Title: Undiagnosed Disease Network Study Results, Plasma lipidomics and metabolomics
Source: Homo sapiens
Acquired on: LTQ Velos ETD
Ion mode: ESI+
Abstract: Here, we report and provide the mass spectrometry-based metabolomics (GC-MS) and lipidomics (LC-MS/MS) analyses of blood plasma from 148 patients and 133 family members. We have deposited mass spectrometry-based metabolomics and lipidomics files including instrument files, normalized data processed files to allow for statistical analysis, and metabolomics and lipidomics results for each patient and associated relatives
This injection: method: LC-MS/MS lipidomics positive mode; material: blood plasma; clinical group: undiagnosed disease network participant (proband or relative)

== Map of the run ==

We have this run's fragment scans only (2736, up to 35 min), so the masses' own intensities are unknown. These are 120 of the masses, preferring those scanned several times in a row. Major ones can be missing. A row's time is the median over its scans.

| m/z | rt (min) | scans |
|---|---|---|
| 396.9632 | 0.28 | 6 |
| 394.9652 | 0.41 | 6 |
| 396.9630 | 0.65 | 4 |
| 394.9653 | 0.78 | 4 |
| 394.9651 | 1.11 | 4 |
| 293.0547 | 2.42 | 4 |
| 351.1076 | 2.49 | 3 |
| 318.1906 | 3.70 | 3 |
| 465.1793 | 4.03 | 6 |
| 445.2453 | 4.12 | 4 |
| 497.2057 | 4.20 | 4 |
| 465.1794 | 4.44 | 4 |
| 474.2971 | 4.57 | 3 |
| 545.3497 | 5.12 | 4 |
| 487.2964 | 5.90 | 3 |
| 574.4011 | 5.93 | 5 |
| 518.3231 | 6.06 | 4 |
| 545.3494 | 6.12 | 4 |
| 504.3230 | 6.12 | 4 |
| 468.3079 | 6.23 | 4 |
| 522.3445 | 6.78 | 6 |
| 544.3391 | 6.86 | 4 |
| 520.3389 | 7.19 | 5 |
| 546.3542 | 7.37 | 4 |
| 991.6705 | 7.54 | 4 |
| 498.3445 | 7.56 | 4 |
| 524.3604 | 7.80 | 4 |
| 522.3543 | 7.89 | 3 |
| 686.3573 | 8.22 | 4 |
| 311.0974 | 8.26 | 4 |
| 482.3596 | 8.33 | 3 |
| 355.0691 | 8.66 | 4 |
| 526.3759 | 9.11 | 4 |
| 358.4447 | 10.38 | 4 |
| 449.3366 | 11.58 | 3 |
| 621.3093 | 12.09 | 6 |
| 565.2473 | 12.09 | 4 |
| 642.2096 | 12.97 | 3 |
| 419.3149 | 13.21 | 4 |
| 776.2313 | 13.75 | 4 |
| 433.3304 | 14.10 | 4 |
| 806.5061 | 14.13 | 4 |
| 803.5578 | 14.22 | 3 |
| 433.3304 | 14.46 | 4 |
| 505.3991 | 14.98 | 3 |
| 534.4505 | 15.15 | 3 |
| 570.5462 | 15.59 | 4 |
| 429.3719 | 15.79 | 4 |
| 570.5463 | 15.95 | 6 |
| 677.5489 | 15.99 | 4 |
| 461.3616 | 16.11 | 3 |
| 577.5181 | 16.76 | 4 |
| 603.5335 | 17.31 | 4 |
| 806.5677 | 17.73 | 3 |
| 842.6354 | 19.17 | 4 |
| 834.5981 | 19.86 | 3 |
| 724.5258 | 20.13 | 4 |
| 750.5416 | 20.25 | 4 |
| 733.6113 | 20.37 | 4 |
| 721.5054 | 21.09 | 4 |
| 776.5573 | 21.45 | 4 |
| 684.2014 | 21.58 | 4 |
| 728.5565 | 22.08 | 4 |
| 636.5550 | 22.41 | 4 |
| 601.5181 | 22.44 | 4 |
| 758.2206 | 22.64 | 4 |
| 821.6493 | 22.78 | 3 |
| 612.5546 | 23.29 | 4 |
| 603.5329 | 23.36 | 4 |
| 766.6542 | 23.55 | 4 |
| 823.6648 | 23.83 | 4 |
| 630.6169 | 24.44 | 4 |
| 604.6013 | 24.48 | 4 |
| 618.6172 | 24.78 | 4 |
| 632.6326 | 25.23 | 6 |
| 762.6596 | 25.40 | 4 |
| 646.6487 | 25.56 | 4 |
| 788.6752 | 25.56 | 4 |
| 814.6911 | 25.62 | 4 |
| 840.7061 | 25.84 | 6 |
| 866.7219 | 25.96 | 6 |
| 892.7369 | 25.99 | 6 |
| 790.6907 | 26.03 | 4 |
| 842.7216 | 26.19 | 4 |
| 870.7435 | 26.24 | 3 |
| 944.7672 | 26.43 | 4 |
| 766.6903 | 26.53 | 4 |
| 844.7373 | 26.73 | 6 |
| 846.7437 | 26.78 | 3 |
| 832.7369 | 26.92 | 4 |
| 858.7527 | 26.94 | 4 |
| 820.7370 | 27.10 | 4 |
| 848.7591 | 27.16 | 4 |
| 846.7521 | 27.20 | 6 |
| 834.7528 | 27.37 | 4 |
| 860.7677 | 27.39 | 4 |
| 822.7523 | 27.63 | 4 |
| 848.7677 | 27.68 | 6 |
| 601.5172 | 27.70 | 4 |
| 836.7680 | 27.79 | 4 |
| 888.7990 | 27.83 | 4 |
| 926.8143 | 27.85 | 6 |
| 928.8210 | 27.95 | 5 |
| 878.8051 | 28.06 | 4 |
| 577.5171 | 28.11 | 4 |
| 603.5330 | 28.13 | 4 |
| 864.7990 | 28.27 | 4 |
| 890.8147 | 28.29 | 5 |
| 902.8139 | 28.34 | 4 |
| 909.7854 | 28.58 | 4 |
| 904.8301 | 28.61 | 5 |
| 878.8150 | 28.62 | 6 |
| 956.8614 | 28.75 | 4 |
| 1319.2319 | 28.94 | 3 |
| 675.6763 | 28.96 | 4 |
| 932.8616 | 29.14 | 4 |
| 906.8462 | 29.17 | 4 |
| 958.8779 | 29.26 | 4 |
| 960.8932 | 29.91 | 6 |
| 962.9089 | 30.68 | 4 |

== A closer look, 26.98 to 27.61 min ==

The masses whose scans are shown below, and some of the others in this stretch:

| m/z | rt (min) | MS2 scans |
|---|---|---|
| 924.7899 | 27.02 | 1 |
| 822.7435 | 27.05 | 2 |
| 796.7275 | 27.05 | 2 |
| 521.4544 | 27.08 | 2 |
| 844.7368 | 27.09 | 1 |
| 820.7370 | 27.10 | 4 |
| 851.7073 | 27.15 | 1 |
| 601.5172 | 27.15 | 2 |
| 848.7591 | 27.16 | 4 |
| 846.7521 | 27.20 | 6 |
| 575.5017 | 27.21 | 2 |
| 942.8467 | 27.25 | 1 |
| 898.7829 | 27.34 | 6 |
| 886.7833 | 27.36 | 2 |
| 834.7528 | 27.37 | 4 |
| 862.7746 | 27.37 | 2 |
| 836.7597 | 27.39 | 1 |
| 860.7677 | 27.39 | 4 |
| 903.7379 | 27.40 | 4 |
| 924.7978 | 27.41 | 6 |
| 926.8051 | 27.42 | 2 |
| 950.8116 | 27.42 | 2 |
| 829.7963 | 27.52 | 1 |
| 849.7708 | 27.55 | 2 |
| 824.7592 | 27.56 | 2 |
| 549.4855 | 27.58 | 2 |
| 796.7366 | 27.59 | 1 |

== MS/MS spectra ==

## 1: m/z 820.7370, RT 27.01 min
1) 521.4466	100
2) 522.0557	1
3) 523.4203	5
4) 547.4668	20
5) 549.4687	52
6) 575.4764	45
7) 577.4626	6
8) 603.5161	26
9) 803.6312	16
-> The ion is C51H98NO6+. Much of the strong signal is not assigned to this ion.

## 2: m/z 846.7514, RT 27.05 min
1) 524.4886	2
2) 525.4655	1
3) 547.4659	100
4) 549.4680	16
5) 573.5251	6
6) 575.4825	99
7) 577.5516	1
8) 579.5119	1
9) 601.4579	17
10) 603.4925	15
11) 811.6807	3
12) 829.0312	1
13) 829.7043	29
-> The ion is C53H100NO6+. A better scan would help confirm this. Much of the strong signal is not assigned to this ion.

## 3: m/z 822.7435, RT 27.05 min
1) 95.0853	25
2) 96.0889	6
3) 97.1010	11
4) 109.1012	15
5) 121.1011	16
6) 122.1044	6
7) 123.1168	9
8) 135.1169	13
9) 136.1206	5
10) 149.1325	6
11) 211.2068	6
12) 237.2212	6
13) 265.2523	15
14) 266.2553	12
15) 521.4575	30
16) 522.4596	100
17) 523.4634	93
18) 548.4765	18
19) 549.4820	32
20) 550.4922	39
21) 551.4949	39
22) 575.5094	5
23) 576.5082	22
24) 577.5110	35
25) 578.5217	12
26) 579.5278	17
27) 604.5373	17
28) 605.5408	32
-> The ion is C51H98NO6+. The selected precursor is its M+2 isotope peak.

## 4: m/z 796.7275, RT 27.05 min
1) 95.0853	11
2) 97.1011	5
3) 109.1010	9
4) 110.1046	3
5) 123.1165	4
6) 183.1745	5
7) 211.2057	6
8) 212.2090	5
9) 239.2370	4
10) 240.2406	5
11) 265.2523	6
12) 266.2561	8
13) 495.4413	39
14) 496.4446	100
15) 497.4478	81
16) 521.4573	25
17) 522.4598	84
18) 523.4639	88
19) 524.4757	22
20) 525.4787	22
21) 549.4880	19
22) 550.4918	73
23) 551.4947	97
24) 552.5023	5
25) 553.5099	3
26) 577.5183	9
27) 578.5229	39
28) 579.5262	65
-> Tentative composition C49H96NO6+. The selected precursor is its M+2 isotope peak.

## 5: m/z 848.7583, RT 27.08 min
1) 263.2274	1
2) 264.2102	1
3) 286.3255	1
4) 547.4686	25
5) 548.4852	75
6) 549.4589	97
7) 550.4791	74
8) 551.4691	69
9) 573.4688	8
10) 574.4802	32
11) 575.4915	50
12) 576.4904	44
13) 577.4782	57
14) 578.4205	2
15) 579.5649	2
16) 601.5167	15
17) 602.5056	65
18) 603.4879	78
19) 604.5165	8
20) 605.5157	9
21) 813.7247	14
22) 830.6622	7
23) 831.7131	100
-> Tentative composition C53H100NO6+. The selected precursor is its M+2 isotope peak.

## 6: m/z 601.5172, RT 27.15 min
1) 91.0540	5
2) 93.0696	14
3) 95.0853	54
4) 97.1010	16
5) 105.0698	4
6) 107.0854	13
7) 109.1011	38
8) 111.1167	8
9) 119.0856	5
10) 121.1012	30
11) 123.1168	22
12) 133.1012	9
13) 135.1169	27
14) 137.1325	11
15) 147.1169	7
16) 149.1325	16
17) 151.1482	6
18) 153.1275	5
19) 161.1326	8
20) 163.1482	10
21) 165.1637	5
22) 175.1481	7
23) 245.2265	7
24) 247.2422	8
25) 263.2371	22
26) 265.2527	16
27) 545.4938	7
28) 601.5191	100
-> Tentative composition C39H69O4+. (p = 0.85).
Peaks:
601.5191: C39H69O4+ (precursor)
545.4938: C36H65O3+ loss of C3H4O
265.2527: C18H33O+
263.2371: C18H31O+
247.2422: C18H31+
245.2265: C18H29+
175.1481: C13H19+
165.1637: C12H21+
163.1482: C12H19+
161.1326: C12H17+
153.1275: C10H17O+
151.1482: C11H19+
149.1325: C11H17+
147.1169: C11H15+
137.1325: C10H17+
135.1169: C10H15+
133.1012: C10H13+
123.1168: C9H15+
121.1012: C9H13+
119.0856: C9H11+
111.1167: C8H15+
109.1011: C8H13+
107.0854: C8H11+
105.0698: C8H9+
97.1010: C7H13+
95.0853: C7H11+
93.0696: C7H9+
91.0540: C7H7+

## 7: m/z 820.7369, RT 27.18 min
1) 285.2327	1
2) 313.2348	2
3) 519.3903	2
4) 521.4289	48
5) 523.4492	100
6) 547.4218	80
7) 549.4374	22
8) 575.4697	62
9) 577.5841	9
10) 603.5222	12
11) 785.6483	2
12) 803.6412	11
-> The ion is C51H98NO6+. A better scan would help confirm this. Much of the strong signal is not assigned to this ion.

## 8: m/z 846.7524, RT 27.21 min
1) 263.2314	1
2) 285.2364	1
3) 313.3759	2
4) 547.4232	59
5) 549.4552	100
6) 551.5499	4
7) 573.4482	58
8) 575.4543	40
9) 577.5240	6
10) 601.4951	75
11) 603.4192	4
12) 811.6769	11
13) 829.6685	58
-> Tentative composition C53H100NO6+. Much of the strong signal is not assigned to this ion.

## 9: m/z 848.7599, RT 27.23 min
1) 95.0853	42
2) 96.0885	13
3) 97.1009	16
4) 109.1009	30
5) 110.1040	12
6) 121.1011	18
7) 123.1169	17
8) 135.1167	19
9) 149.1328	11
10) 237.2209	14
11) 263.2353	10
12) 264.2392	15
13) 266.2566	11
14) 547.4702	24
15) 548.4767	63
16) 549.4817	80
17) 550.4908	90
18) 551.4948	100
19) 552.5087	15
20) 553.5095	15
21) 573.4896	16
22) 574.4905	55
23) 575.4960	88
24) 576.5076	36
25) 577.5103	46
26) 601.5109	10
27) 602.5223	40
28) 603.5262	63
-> The ion is C53H100NO6+. The selected precursor is its M+2 isotope peak.

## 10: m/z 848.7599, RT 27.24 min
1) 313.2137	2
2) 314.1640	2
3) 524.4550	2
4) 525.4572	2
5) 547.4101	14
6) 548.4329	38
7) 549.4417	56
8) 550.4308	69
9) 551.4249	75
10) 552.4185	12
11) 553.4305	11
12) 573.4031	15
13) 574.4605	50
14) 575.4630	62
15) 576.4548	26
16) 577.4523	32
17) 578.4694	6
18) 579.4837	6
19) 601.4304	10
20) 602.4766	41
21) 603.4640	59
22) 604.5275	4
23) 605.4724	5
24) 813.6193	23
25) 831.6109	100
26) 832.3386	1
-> Tentative composition C53H100NO6+. The selected precursor is its M+2 isotope peak.

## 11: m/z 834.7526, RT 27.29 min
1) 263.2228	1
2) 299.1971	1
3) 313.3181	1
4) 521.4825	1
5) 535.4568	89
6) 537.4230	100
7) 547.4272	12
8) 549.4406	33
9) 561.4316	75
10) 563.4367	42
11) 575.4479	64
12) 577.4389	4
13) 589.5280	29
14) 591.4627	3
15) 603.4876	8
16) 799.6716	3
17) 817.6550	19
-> Tentative composition C52H100NO6+. Much of the strong signal is not assigned to this ion.

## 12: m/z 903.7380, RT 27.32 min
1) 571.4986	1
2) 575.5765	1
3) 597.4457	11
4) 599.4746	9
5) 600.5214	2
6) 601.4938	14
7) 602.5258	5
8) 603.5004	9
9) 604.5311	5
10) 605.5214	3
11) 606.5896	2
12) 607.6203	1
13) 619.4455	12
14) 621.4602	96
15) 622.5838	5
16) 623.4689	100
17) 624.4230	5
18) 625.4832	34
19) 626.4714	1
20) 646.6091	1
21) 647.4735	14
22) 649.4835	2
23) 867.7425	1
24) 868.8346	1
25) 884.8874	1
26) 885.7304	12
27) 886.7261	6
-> C57H100NaO6+; most likely C57H100O6 as [M+Na]+. No structure assigned. (p = 0.92). Class: Glycerolipids. A better scan would help confirm this.
Peaks:
885.7304: C57H98NaO5+ loss of H2O
625.4832: C40H65O5+
623.4689: C40H63O5+
603.5004: C38H67O5+
601.4938: C40H66NaO2+

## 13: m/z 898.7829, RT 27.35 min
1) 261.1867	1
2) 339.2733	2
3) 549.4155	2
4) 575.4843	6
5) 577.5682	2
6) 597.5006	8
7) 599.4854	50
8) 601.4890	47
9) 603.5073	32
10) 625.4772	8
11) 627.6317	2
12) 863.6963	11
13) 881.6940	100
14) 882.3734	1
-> Comes out with scan 12, and together they fit one molecule, C57H100O6, as [M+Na]+ there and [M+NH4]+ here. So this ion is probably C57H104NO6+.

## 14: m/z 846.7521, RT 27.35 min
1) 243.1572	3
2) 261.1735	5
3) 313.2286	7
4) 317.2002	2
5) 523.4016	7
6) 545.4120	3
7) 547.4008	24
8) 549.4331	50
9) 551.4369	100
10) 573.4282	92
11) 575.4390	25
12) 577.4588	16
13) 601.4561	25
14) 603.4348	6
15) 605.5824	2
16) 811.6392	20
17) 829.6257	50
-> The ion is C53H100NO6+. A better scan would help confirm this. Much of the strong signal is not assigned to this ion.

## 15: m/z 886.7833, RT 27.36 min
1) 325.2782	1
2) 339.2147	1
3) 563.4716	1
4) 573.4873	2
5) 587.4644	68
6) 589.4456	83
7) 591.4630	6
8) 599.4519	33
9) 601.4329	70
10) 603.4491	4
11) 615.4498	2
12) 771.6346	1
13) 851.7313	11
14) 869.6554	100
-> Tentative composition C56H104NO6+. Much of the strong signal is not assigned to this ion.

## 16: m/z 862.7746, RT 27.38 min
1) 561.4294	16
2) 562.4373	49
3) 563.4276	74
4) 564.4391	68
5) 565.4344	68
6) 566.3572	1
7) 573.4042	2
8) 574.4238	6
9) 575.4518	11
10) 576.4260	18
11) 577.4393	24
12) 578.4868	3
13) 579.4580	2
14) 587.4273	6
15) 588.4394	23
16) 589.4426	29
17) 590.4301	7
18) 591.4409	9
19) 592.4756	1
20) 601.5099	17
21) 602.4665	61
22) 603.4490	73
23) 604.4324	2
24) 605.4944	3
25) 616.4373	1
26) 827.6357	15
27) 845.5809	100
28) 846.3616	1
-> The ion is C54H102NO6+. The selected precursor is its M+2 isotope peak.

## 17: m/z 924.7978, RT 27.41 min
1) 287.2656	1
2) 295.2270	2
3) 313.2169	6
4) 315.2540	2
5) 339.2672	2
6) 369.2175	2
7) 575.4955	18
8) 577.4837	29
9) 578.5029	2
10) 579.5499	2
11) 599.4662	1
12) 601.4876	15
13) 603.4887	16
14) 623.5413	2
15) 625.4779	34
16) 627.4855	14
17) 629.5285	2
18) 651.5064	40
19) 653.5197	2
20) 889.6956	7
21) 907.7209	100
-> Tentative composition C59H106NO6+. A better scan would help confirm this. Much of the strong signal is not assigned to this ion.

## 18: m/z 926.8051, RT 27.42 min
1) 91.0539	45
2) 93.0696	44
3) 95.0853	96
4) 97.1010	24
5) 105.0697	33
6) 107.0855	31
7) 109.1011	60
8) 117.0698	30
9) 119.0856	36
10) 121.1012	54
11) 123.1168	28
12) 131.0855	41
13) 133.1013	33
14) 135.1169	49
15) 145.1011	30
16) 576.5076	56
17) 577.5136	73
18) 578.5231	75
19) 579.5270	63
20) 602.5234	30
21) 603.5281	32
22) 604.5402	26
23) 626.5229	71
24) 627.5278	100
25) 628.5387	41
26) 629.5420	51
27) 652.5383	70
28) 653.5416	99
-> The ion is C59H106NO6+. The selected precursor is its M+2 isotope peak. (p = 0.95)

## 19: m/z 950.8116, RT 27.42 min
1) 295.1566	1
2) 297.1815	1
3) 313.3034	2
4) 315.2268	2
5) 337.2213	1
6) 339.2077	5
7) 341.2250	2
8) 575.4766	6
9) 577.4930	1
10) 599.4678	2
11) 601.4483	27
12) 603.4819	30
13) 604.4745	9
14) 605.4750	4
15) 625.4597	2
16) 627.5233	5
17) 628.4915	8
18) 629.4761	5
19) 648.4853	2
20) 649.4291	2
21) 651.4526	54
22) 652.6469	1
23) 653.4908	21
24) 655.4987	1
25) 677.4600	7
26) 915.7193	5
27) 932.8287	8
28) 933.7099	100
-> Tentative composition C61H108NO6+. A better scan would help confirm this. Much of the strong signal is not assigned to this ion.

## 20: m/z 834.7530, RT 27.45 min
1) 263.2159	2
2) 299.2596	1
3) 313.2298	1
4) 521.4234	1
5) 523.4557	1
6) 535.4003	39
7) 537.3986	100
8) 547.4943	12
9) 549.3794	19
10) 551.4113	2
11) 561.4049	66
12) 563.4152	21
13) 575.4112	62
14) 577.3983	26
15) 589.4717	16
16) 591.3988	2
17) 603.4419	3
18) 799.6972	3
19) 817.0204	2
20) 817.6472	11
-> The ion is C52H100NO6+. A better scan would help confirm this. Much of the strong signal is not assigned to this ion.

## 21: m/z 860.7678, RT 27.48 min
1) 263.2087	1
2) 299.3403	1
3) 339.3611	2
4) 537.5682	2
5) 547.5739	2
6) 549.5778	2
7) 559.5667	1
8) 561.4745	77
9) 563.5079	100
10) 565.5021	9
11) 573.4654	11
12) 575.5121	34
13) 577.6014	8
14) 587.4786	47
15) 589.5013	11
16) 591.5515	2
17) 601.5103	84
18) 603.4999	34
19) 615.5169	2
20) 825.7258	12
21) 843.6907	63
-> The ion is C54H102NO6+.

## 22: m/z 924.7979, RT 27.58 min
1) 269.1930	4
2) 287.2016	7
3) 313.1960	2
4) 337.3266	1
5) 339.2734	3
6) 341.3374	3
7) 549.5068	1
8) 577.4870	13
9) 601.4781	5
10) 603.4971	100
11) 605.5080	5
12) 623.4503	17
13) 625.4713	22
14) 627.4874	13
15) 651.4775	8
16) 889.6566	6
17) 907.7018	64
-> Tentative composition C59H106NO6+. (p = 0.67).
Peaks:
627.4874: C39H65NO5+•
625.4713: C39H63NO5+•
603.4971: C38H67O5+
577.4870: C39H63NO2+•

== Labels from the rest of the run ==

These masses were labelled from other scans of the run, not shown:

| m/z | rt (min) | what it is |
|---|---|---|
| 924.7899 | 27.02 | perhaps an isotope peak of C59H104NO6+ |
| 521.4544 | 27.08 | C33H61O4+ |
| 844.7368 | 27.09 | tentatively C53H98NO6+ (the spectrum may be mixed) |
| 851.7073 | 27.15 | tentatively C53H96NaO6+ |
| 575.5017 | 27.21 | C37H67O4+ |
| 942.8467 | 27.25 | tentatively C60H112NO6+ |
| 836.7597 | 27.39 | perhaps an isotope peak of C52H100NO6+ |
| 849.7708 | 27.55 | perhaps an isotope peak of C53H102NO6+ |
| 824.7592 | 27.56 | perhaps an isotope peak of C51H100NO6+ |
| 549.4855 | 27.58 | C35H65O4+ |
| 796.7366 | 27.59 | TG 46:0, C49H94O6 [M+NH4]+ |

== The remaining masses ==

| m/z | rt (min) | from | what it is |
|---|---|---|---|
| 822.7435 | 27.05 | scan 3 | perhaps an isotope peak of C51H98NO6+ |
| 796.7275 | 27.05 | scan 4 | perhaps an isotope peak of C49H96NO6+ |
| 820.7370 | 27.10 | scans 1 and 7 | probably C51H98NO6+ (the spectrum may be mixed) |
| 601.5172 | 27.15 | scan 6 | tentatively C39H69O4+ |
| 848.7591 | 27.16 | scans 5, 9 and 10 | perhaps an isotope peak of C53H100NO6+ |
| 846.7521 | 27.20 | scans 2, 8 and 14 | probably C53H100NO6+ (the spectrum may be mixed) |
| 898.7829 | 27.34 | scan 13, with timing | probably [M+NH4]+ of the molecule that gives 903.7379 (C57H100O6) |
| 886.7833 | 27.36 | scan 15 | tentatively C56H104NO6+ (the spectrum may be mixed) |
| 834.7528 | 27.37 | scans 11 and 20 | tentatively C52H100NO6+ (the spectrum may be mixed) |
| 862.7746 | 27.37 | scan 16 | perhaps an isotope peak of C54H102NO6+ |
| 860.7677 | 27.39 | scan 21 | probably C54H102NO6+ |
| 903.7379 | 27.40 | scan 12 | probably C57H100O6 [M+Na]+ |
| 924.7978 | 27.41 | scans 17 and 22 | tentatively C59H106NO6+ (the spectrum may be mixed) |
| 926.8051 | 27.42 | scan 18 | perhaps an isotope peak of C59H106NO6+ |
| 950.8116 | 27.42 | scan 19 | tentatively C61H108NO6+ (the spectrum may be mixed) |
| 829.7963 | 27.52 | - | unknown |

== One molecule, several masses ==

- At 27.40 min, 2 masses probably come from one molecule, C57H100O6: 903.7379 [M+Na]+ and 898.7829 [M+NH4]+.